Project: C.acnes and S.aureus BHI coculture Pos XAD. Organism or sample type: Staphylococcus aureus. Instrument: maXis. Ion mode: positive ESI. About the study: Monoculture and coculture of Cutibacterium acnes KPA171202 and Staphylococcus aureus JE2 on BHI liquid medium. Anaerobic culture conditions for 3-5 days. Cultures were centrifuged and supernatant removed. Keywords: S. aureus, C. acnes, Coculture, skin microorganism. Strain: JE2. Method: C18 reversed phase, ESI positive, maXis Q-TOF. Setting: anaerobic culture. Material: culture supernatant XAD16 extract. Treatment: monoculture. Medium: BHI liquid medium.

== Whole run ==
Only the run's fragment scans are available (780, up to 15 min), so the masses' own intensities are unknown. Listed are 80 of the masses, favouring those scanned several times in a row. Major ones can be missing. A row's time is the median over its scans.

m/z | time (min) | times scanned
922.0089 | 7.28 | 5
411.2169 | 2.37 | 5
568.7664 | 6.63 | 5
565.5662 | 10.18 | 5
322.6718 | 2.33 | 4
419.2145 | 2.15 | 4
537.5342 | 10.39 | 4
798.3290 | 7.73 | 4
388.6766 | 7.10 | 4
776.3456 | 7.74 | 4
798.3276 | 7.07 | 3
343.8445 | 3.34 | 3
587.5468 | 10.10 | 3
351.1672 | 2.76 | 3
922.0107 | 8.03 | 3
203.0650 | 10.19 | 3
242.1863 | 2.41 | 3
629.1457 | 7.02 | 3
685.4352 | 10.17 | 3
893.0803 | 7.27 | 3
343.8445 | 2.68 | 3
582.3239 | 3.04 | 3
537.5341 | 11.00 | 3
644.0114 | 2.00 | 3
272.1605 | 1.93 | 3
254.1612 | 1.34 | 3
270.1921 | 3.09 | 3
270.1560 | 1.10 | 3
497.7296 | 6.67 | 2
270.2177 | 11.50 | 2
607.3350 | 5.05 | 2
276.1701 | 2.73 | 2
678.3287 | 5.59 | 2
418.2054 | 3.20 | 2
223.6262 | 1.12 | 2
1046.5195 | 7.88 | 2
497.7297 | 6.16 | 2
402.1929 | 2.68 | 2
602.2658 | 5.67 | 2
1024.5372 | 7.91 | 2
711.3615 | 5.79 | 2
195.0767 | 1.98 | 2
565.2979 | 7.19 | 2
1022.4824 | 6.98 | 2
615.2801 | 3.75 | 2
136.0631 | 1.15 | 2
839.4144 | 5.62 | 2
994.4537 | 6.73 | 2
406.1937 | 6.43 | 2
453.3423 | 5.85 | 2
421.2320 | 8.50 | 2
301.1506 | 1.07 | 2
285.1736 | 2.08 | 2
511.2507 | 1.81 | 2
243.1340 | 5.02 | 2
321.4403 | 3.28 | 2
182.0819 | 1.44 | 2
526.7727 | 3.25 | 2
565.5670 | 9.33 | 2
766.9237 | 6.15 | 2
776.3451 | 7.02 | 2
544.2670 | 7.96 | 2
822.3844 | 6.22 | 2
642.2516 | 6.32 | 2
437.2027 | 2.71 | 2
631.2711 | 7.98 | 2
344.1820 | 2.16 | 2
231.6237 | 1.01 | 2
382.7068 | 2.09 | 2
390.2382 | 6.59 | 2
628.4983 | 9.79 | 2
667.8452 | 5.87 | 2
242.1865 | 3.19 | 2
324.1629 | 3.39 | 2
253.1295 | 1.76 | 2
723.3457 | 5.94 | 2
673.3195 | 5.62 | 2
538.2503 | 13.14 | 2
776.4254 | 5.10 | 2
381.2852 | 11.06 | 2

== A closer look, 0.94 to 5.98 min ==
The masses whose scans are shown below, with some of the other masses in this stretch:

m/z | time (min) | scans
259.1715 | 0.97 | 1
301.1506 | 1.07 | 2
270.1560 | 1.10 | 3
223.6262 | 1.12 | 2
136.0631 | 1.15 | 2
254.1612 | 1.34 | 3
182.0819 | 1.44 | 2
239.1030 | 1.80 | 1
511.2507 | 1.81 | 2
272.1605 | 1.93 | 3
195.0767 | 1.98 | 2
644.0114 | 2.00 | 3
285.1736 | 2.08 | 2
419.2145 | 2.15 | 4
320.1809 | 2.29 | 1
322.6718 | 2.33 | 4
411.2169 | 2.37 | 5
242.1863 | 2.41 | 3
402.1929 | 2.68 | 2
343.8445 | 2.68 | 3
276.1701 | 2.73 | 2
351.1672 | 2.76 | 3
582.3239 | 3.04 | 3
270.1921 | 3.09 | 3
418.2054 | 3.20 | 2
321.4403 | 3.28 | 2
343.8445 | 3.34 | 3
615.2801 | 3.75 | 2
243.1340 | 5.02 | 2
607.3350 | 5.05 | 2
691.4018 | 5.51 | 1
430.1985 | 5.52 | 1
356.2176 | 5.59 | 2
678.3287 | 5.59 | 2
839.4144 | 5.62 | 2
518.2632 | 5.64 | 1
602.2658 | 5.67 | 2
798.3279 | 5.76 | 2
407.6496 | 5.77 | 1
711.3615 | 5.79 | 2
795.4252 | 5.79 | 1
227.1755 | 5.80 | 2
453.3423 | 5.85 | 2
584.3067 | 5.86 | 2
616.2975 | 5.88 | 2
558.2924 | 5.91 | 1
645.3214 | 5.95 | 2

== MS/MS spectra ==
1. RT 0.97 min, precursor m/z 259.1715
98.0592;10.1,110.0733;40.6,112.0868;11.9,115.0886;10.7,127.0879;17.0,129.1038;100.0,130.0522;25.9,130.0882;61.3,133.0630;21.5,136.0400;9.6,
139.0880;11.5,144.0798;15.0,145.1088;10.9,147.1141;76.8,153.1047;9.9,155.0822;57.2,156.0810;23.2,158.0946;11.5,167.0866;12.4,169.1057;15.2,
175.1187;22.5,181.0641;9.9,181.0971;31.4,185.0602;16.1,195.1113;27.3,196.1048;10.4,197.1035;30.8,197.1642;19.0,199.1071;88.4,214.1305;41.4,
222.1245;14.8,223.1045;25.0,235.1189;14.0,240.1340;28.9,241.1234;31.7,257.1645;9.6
Possibly a dimer of the ion at 130.0882. Small ions: 112.0868 C5H10N3+. Formula: undetermined. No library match.

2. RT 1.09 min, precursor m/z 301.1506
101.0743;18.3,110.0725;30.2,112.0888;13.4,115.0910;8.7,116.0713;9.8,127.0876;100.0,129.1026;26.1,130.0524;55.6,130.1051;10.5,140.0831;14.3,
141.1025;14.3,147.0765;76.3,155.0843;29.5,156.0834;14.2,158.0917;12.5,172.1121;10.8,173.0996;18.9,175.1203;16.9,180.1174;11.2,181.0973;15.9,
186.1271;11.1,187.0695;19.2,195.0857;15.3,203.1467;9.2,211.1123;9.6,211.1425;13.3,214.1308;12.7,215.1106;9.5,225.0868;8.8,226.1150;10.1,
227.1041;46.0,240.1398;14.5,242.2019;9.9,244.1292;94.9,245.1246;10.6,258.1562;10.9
Ion C12H21N4O5+, likely [M+H]+ of C12H20N4O5; structure open. Likely class: Polypeptides.
Fragment ions:
  116.0713 C5H10NO2+
  127.0876 C6H11N2O+
  129.1026 C6H13N2O+
  130.0524 C8H6N2+•
  141.1025 C7H13N2O+
  147.0765 C5H11N2O3+
  158.0917 C6H12N3O2+
  181.0973 C9H13N2O2+
  225.0868 C10H13N2O4+
  227.1041 C10H15N2O4+
  244.1292 C10H18N3O4+
  245.1246 C9H17N4O4+
Candidates for C12H20N4O5 [M+H]+, with the chance of each:
  Gly-Pro-Gln, NCC(=O)N1CCCC1C(=O)NC(CCC(N)=O)C(=O)O, p=0.49
  not listed, p=0.51

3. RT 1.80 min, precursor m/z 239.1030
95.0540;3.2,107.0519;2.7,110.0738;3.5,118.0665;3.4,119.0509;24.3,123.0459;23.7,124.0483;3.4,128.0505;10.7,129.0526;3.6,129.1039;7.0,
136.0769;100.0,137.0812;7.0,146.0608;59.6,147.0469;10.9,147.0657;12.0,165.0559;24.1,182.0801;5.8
Level 3: C11H14N2O4 | [M+H]+ | Gly-Tyr or isomer | NCC(=O)NC(Cc1ccc(O)cc1)C(=O)O. Compound class: Organic acids and derivatives > Carboxylic acids and derivatives.
Fragment ions:
  136.0769 C8H10NO+
  165.0559 C9H9O3+

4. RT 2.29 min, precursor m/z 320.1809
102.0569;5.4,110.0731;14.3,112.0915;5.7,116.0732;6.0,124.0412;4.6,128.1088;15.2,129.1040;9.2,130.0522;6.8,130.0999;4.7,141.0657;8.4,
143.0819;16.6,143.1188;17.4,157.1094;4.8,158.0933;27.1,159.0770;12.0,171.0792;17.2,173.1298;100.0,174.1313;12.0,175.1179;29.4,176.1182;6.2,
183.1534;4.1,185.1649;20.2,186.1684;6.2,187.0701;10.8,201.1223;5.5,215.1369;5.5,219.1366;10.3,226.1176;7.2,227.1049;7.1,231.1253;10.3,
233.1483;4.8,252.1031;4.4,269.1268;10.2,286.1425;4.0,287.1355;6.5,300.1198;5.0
Ion C13H26N3O6+, likely [M+H]+ of C13H25N3O6; structure open.
Fragment ions:
  141.0657 C6H9N2O2+
  143.0819 C6H11N2O2+
  143.1188 C7H15N2O+
  158.0933 C6H12N3O2+
  159.0770 C6H11N2O3+
  171.0792 C10H9N3+•
  173.1298 C8H17N2O2+
  176.1182 C10H14N3+
  185.1649 C10H21N2O+
  201.1223 C9H17N2O3+
  219.1366 C12H17N3O+•
  226.1176 C10H16N3O3+
  269.1268 C13H19NO5+•

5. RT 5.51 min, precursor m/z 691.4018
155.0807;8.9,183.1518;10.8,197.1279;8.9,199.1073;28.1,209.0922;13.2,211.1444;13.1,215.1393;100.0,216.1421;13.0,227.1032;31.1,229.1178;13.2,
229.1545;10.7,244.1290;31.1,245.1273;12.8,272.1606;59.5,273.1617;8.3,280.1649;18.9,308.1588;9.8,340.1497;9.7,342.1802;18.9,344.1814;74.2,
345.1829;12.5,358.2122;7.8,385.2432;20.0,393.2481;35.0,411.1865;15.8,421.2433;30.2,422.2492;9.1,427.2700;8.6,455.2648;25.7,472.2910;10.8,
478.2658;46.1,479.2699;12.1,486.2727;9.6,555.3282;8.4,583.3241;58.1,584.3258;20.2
Formula: undetermined. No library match.

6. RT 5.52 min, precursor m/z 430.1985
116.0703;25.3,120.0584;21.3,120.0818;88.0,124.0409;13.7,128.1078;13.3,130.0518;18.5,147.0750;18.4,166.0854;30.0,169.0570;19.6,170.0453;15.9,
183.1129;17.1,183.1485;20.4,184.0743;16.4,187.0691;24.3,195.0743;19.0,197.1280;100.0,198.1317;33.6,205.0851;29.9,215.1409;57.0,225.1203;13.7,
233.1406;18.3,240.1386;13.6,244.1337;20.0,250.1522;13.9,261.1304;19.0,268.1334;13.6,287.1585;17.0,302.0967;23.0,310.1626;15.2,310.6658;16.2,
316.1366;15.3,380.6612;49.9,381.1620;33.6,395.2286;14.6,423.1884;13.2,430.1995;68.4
Small ions: 128.1078 C7H14NO+, 120.0818 C8H10N+, 116.0703 C5H10NO2+. Formula: undetermined. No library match.

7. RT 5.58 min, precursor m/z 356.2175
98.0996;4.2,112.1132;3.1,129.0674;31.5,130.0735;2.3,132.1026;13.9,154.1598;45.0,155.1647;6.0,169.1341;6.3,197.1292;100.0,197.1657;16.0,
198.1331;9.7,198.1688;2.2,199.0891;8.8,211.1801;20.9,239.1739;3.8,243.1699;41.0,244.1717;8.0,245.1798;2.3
Ion formula probably C17H30N3O5+.
Fragment ions:
  132.1026 C6H14NO2+
  154.1598 C10H20N+
  169.1341 C9H17N2O+
  197.1292 C10H17N2O2+
  197.1657 C11H21N2O+
  211.1801 C12H23N2O+
  243.1699 C12H23N2O3+

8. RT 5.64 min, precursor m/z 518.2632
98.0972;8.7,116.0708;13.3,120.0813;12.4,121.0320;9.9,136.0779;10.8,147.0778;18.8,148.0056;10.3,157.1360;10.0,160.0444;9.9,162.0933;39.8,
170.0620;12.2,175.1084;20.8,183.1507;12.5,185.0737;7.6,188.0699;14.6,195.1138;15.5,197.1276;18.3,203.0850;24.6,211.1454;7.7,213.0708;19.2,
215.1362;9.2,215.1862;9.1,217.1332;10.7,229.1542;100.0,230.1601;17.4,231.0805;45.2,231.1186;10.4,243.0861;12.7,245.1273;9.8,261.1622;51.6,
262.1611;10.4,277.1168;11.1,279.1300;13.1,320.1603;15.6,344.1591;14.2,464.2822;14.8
Ion formula probably C22H40N5O7S+. The call may need more than this one scan.
Fragment ions:
  98.0972 C6H12N+
  116.0708 C5H10NO2+
  120.0813 C8H10N+
  121.0320 C4H9O2S+
  170.0620 C6H10N4S+•
  175.1084 C7H15N2O3+
  183.1507 C10H19N2O+
  185.0737 C8H13N2OS+
  195.1138 C10H15N2O2+
  211.1454 C11H19N2O2+
  215.1862 C10H23N4O+
  217.1332 C13H17N2O+
  229.1542 C11H21N2O3+
  231.1186 C18H15+
  243.0861 C11H15O6+
  279.1300 C9H19N4O6+
  320.1603 C16H22N3O4+

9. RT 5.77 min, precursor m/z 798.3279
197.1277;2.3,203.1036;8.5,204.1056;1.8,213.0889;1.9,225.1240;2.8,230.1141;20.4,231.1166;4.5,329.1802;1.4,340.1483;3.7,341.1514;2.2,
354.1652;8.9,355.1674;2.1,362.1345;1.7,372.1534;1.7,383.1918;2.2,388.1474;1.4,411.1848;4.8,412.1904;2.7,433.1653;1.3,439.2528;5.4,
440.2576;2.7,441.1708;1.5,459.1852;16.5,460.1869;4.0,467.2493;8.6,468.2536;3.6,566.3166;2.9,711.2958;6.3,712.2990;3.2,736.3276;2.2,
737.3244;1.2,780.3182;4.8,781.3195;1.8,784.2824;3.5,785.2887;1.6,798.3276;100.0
Ion C35H49N7NaO13+, likely [M+Na]+ of C35H49N7O13; structure open. This ion alone may not settle the call.
Fragment ions:
  712.2990 C33H42N7O11+
  736.3276 C34H47N7NaO10+
  780.3182 C35H47N7NaO12+
  798.3276 C35H49N7NaO13+ (precursor)

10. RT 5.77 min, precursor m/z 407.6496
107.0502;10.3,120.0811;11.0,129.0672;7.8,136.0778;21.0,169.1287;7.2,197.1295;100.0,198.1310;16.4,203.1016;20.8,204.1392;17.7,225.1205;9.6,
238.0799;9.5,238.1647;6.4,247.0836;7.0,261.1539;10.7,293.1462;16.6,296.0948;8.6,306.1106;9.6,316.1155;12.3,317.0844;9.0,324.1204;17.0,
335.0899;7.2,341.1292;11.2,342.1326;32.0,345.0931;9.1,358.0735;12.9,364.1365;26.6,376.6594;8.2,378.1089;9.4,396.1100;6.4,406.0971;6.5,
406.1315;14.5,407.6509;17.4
Small ions: 120.0811 C8H10N+, 107.0502 C7H7O+. Formula: undetermined. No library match.

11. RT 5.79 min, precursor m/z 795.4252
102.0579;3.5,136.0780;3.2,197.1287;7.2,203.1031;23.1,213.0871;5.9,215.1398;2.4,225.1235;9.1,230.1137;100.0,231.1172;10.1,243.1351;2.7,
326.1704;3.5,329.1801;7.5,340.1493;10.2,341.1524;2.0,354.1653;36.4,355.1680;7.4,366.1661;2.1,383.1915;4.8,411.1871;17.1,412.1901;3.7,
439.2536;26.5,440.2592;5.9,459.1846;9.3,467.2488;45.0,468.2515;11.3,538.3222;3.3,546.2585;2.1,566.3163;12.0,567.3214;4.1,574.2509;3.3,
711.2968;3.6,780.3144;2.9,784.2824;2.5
Ion C36H59N8O12+, likely [M+H]+ of C36H58N8O12; structure open.
Fragment ions:
  197.1287 C10H17N2O2+
  213.0871 C9H13N2O4+
  225.1235 C11H17N2O3+
  354.1653 C16H24N3O6+
Candidates for C36H58N8O12 [M+H]+, with the chance of each:
  CCC(C)C(NC(=O)C(CCC(=O)O)NC(=O)C(CC(C)C)NC(=O)C1CCC(=O)N1)C(=O)NC(C(=O)N1CCCC1C(=O)NC(CC(N)=O)C(=O)O)C(C)C (in silico), p=0.08
  CCC(C)C(NC(=O)C1CCC(=O)N1)C(=O)NC(CCC(=O)O)C(=O)NC(C(=O)NC(C(=O)N1CCCC1C(=O)NC(CC(N)=O)C(=O)O)C(C)C)C(C)CC (in silico), p=0.03
  not listed, p=0.89

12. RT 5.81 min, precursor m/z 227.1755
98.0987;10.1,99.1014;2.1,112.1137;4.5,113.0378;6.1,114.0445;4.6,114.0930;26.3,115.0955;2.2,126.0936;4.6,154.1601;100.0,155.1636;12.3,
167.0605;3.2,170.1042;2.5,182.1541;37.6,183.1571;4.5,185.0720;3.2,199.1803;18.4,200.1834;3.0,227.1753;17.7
Ion formula probably C12H23N2O2+. The call may need more than this one scan.
Fragment ions:
  113.0378 C9H5+
  154.1601 C10H20N+
  182.1541 C11H20NO+
  199.1803 C11H23N2O+
  227.1753 C12H23N2O2+ (precursor)
Candidates for C12H22N2O2 [M+H]+, with the chance of each:
  Cyclo(L-leucyl-leucyl), CC(C)CC1NC(=O)C(CC(C)C)NC1=O, p=0.35
  Cyclo-(Leu-Ile), CCC(C)C1N=C(O)C(CC(C)C)N=C1O, p=0.04
  cyclo(L-isoleucyl-isoleucyl), CCC(C)C1NC(=O)C(C(C)CC)NC1=O, p=0.03
  not listed, p=0.58

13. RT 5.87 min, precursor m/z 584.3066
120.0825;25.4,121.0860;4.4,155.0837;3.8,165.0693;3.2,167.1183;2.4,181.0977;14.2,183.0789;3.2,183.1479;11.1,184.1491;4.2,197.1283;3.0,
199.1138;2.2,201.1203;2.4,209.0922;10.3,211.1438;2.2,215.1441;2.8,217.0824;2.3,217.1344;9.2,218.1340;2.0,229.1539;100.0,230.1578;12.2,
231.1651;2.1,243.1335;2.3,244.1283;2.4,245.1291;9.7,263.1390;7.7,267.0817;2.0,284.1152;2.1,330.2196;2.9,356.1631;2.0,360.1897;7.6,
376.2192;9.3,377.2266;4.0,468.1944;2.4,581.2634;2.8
Ion C30H42N5O7+, likely [M+H]+ of C30H41N5O7; structure open. Likely class: Polypeptides.
Fragment ions:
  181.0977 C9H13N2O2+
  209.0922 C10H13N2O3+
  217.1344 C13H17N2O+
  245.1291 C14H17N2O2+
  263.1390 C14H19N2O3+
  376.2192 C15H30N5O6+

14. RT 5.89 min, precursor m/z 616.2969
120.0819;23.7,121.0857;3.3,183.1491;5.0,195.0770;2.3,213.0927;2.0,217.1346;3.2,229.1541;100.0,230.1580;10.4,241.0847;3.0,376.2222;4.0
Ion C30H42N5O9+, likely [M+H]+ of C30H41N5O9; structure open.
Fragment ions:
  120.0819 C8H10N+
  183.1491 C10H19N2O+
  229.1541 C11H21N2O3+
Candidates for C30H41N5O9 [M+H]+, with the chance of each:
  CCC(C)C(NC(=O)C1CCCN1C(=O)C(Cc1ccccc1)NC(=O)C(CCC(=O)O)NC(=O)C1CCC(=O)N1)C(=O)O (in silico), p=0.07
  CC(C)CC(NC(=O)C1CCCN1C(=O)C(Cc1ccccc1)NC(=O)C(CCC(=O)O)NC(=O)C1CCC(=O)N1)C(=O)O (in silico), p=0.04
  not listed, p=0.89

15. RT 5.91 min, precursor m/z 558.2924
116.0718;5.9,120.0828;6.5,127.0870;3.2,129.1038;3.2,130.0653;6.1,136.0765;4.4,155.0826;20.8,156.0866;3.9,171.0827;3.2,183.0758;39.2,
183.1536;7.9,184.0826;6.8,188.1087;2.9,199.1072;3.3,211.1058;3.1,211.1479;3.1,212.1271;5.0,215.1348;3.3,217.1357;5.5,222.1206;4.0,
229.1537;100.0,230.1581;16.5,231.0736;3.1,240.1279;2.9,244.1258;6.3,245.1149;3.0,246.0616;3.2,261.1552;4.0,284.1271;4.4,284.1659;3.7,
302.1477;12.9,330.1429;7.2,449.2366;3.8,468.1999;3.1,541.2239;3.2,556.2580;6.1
Ion C28H40N5O7+, likely [M+H]+ of C28H39N5O7; structure open.
Fragment ions:
  116.0718 C5H10NO2+
  130.0653 C9H8N+
  136.0765 C8H10NO+
  155.0826 C7H11N2O2+
  183.0758 C8H11N2O3+
  244.1258 C5H18N5O6+

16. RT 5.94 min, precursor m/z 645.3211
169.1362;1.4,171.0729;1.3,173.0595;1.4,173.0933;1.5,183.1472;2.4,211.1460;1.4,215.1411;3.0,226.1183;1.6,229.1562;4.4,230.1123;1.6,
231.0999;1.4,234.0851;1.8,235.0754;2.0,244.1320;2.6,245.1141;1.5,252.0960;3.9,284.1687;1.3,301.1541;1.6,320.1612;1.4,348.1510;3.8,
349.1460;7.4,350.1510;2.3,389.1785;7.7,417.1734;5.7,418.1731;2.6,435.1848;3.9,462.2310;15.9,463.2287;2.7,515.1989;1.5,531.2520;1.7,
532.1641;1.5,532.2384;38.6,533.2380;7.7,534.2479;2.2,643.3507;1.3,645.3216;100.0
Ion C29H46N6NaO9+, likely [M+Na]+ of C29H46N6O9; structure open.
Fragment ions:
  183.1472 C8H20N2NaO+
  215.1411 C13H20NaO+
  226.1183 C10H16N3O3+
  230.1123 C7H17N3NaO4+
  252.0960 C9H15N3NaO4+
  531.2520 C23H36N6NaO7+
  534.2479 C26H36N3O9+
  645.3216 C29H46N6NaO9+ (precursor)

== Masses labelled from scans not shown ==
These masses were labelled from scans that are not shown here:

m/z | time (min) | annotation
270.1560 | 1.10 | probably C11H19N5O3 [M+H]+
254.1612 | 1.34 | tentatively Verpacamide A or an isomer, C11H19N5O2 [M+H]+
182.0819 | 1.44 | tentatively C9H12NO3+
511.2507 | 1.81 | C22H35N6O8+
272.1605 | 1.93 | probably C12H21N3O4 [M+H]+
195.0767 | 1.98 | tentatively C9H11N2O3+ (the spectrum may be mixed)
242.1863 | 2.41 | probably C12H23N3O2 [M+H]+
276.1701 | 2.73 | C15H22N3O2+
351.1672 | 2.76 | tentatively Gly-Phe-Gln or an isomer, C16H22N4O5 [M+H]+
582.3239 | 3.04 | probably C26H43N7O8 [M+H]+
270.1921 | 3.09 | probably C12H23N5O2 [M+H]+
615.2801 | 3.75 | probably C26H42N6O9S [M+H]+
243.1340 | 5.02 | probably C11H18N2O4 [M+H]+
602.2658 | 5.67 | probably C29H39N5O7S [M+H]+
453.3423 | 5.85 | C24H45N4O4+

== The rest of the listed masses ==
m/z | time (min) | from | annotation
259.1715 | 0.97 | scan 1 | unknown
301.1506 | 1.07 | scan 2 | probably C12H20N4O5 [M+H]+
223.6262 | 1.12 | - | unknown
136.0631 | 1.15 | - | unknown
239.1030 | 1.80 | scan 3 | tentatively Gly-Tyr or an isomer, C11H14N2O4 [M+H]+
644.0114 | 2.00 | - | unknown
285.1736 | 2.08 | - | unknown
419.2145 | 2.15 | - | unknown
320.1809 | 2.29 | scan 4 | probably C13H25N3O6 [M+H]+
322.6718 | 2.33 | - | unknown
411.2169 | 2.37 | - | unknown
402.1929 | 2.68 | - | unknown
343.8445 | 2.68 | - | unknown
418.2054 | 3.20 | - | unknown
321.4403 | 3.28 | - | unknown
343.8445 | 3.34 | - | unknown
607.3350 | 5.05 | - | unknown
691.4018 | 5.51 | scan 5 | unknown
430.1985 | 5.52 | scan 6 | unknown
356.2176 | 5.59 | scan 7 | tentatively C17H30N3O5+
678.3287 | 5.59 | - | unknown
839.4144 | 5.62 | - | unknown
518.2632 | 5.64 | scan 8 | tentatively C22H40N5O7S+
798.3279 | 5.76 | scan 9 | probably C35H49N7O13 [M+Na]+
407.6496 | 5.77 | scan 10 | unknown
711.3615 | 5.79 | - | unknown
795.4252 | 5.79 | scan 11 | probably C36H58N8O12 [M+H]+
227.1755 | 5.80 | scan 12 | tentatively C12H23N2O2+
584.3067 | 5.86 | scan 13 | probably C30H41N5O7 [M+H]+
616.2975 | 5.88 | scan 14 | probably C30H41N5O9 [M+H]+
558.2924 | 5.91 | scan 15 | probably C28H39N5O7 [M+H]+
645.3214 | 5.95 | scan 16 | probably C29H46N6O9 [M+Na]+